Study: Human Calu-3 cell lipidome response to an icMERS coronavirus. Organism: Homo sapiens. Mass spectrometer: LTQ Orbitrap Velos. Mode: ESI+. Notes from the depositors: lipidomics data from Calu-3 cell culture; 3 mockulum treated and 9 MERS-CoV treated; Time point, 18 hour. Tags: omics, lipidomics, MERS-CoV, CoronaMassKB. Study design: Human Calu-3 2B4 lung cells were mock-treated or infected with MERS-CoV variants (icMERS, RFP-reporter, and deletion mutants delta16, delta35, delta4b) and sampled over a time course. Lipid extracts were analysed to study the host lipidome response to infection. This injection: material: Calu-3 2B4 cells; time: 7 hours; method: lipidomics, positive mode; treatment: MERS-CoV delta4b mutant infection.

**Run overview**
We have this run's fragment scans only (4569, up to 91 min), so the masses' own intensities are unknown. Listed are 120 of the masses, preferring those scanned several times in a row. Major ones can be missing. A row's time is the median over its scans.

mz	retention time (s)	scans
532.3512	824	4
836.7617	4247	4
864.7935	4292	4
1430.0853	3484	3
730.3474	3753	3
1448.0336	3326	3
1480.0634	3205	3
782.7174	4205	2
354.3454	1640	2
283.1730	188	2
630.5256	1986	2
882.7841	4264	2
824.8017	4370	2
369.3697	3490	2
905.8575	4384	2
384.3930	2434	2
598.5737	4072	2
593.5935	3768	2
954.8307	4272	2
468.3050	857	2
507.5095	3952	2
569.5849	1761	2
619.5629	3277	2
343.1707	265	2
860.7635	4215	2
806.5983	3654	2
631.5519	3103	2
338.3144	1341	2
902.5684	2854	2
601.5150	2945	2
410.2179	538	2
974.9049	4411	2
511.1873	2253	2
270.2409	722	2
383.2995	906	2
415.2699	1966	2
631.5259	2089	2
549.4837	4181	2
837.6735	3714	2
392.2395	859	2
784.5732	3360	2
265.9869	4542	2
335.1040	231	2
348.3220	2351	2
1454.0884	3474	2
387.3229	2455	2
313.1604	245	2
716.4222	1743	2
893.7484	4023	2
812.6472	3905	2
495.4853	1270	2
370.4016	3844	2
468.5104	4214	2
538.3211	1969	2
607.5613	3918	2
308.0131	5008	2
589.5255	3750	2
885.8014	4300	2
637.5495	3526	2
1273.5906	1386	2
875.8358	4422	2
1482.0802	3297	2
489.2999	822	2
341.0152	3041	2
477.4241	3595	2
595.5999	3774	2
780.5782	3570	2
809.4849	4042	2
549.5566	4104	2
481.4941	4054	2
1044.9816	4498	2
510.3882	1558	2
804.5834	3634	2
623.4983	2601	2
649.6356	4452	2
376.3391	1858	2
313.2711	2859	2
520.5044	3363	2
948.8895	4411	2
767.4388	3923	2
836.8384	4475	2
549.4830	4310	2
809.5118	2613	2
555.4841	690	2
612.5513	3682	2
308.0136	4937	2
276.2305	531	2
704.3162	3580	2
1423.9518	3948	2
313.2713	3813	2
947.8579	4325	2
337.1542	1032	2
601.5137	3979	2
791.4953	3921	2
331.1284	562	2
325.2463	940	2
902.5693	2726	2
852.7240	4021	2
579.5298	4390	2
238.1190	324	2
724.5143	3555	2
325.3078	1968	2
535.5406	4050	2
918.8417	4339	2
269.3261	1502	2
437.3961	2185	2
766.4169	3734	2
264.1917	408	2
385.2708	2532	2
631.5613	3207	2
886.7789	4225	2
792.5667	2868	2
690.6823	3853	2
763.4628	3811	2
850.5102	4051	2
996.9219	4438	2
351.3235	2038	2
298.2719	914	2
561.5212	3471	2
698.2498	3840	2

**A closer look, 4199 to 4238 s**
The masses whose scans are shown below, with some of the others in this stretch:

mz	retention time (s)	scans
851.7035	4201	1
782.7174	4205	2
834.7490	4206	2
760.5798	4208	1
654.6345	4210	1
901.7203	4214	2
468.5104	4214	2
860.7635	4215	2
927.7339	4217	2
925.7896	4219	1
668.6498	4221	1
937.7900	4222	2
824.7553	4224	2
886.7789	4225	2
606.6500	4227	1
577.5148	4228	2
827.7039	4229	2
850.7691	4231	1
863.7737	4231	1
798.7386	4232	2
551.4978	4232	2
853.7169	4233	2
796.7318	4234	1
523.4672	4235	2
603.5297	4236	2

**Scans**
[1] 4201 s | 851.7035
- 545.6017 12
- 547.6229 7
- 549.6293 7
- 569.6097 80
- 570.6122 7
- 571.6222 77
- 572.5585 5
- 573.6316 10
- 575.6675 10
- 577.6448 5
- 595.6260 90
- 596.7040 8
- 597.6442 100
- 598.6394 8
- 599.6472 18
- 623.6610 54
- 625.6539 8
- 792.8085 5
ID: Composition C53H96NaO6+; not identified further. A better scan would help confirm this.

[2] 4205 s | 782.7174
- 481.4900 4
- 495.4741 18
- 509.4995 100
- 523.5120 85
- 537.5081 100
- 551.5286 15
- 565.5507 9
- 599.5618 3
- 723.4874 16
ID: Composition C48H96NO6+; not identified further.

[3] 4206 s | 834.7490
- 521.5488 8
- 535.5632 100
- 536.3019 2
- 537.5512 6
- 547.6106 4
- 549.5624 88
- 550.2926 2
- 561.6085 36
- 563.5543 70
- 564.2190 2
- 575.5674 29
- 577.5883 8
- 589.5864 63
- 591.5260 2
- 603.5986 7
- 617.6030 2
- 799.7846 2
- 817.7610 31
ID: Tentative composition C52H100NO6+. A better scan would help confirm this.

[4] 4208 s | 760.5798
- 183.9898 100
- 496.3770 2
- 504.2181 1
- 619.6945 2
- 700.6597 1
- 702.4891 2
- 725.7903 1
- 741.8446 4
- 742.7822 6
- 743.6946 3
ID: Tentative composition C42H83NO8P+. A better scan would help confirm this. Some main peaks are unassigned, so the spectrum may be mixed.

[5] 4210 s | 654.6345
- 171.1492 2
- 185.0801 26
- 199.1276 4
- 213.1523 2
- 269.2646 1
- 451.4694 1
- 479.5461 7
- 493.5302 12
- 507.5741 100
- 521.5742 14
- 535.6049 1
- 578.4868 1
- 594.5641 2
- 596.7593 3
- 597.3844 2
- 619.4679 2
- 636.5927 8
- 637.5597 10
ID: Tentative composition C41H84NO4+.

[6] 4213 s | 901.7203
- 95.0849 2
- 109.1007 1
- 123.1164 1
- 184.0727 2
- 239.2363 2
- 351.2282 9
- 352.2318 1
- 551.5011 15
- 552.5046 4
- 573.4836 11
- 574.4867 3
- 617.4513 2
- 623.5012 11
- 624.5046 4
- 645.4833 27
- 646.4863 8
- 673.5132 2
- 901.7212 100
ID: Tentative composition C57H98NaO6+.
Peaks: 901.7212 = C57H98NaO6+ (precursor); 673.5132 = C43H70NaO4+; 645.4833 = C41H66NaO4+; 617.4513 = C39H62NaO4+; 351.2282 = C22H32NaO2+; 239.2363 = C16H31O+; 109.1007 = C8H13+; 95.0849 = C7H11+

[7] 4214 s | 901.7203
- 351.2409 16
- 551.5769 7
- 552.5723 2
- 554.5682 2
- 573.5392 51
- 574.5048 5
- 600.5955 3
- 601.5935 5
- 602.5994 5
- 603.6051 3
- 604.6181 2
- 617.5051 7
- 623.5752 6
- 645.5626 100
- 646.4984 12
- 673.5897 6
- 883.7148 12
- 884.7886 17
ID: Tentative composition C57H98NaO6+. A better scan would help confirm this.

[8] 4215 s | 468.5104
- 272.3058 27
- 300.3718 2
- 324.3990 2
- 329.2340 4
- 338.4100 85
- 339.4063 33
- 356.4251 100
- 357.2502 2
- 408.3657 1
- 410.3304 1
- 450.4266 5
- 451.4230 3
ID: Composition C31H66NO+; not identified further. A better scan would help confirm this.

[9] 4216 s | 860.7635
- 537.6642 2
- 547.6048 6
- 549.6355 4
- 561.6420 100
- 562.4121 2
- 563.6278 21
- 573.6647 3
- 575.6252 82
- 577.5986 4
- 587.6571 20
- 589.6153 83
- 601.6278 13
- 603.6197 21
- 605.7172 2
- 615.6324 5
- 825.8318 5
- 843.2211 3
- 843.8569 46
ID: Tentative composition C54H102NO6+.

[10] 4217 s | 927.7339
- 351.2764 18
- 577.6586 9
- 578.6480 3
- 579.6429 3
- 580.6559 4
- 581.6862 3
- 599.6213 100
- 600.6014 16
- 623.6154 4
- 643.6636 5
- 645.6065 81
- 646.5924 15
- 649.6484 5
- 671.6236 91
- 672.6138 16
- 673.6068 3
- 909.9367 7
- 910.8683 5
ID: Composition C59H100NaO6+; not identified further. A better scan would help confirm this.

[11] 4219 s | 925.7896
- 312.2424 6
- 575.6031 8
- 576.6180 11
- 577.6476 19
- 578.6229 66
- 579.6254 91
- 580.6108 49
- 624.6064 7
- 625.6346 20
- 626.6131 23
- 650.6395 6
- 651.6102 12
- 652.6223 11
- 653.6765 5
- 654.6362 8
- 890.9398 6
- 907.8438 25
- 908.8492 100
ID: Tentative composition C58H105N2O6+. Another ion of the same compound would help confirm this.

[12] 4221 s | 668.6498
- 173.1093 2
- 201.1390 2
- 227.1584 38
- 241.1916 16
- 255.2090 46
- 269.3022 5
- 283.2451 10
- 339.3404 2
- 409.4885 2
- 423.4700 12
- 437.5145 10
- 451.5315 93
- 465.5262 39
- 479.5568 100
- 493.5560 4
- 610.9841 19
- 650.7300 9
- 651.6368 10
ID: Tentative composition C42H86NO4+.

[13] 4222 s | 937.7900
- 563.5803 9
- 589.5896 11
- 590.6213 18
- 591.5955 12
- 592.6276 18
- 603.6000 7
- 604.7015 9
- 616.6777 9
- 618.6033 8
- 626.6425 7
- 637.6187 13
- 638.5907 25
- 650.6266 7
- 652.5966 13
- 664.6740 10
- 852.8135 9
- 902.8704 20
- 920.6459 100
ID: Tentative composition C59H105N2O6+. Another ion of the same compound would help confirm this.

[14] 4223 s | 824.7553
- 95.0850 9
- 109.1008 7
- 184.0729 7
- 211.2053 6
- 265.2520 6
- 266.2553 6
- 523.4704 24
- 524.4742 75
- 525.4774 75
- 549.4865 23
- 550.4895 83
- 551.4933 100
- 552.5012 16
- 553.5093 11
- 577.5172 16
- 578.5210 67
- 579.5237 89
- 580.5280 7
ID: Tentative composition C51H100NO6+. What was isolated is the M+2 isotope of that ion.

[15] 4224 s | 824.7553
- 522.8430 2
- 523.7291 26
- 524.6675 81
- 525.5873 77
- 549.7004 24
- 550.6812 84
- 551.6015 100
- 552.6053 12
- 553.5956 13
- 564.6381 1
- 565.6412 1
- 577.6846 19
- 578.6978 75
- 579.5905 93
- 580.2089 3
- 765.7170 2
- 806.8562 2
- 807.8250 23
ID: Tentative composition C51H100NO6+. What was isolated is the M+2 isotope of that ion.

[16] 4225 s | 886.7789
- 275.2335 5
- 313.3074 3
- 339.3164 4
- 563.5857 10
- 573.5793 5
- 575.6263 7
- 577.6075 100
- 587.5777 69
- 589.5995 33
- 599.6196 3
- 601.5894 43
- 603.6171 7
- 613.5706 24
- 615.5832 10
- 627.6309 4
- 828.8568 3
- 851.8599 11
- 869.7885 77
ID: Tentative composition C56H104NO6+.

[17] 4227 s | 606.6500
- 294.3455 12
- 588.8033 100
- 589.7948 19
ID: Likely inorganic or metal-containing ion. A better scan would help confirm this.

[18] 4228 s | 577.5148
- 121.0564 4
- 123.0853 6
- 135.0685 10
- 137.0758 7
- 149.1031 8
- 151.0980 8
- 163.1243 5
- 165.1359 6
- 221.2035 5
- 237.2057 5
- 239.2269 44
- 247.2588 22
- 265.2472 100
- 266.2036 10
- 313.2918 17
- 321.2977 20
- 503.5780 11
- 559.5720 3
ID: Tentative composition C37H69O4+. A better scan would help confirm this.

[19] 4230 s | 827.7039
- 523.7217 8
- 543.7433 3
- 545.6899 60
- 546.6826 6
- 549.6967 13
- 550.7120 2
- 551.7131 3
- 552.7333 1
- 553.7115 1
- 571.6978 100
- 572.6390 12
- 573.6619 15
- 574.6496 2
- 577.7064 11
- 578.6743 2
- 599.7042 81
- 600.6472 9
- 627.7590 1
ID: Composition C51H96NaO6+; not identified further. A better scan would help confirm this.

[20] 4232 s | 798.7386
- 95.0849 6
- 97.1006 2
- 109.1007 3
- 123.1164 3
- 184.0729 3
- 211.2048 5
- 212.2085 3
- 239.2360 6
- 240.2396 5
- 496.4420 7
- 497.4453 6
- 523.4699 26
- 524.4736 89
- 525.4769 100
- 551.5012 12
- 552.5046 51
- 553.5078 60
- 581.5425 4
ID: Tentative composition C49H98NO6+. What was isolated is the M+2 isotope of that ion.

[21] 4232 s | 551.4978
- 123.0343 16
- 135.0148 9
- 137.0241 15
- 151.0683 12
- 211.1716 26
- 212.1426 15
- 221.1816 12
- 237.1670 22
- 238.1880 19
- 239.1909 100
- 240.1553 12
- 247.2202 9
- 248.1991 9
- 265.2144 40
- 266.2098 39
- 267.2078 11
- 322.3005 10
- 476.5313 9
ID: Tentative composition C35H67O4+. A better scan would help confirm this.

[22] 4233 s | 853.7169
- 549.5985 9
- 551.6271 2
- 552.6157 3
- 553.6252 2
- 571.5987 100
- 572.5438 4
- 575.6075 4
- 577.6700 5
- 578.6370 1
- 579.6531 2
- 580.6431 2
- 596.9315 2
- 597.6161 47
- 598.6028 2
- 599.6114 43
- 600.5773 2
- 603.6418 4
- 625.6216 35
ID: Composition C53H98NaO6+; not identified further. Class: Glycerolipids. A better scan would help confirm this.
Peaks: 625.6216 = C42H82NaO+; 599.6114 = C42H79O+; 597.6161 = C39H81O3+

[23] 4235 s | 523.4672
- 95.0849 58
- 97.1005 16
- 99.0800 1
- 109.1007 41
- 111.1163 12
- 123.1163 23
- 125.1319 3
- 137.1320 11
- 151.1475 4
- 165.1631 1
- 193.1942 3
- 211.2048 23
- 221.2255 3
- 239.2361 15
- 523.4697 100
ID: Tentative composition C33H63O4+.
Peaks: 523.4697 = C33H63O4+ (precursor); 239.2361 = C16H31O+; 221.2255 = C16H29+; 211.2048 = C14H27O+; 193.1942 = C14H25+; 151.1475 = C11H19+; 137.1320 = C10H17+; 125.1319 = C9H17+; 123.1163 = C9H15+; 111.1163 = C8H15+; 109.1007 = C8H13+; 97.1005 = C7H13+; 95.0849 = C7H11+

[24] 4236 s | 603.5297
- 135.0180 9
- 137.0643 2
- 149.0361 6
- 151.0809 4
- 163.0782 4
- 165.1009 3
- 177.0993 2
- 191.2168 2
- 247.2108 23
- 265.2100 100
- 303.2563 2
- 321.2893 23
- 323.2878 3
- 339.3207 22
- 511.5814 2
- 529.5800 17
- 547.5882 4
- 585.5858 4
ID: Composition C39H71O4+; not identified further. A better scan would help confirm this. Some main peaks are unassigned, so the spectrum may be mixed.

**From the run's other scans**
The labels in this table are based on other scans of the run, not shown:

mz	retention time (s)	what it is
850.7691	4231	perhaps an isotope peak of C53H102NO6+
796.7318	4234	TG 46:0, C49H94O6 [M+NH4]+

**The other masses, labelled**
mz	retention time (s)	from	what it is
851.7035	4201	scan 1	probably C53H96NaO6+
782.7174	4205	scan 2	probably C48H96NO6+
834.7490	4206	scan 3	tentatively C52H100NO6+
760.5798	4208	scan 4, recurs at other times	tentatively C42H83NO8P+ (the spectrum may be mixed) (perhaps background, or a peak's tail)
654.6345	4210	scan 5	tentatively C41H84NO4+
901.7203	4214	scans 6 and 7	tentatively C57H98NaO6+
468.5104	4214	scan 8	probably C31H66NO+
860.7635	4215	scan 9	tentatively C54H102NO6+
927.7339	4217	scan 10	probably C59H100NaO6+
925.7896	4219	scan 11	tentatively C58H105N2O6+
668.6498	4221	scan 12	tentatively C42H86NO4+
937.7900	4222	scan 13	tentatively C59H105N2O6+
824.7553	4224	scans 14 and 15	perhaps an isotope peak of C51H100NO6+
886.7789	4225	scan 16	tentatively C56H104NO6+
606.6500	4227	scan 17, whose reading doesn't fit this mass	no label
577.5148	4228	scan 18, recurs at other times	tentatively C37H69O4+ (perhaps background, or a peak's tail)
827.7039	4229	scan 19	probably C51H96NaO6+
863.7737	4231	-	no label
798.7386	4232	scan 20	perhaps an isotope peak of C49H98NO6+
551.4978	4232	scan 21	tentatively C35H67O4+
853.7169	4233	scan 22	probably C53H98NaO6+
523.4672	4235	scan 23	tentatively C33H63O4+
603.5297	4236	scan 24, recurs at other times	probably C39H71O4+ (the spectrum may be mixed) (perhaps background, or a peak's tail)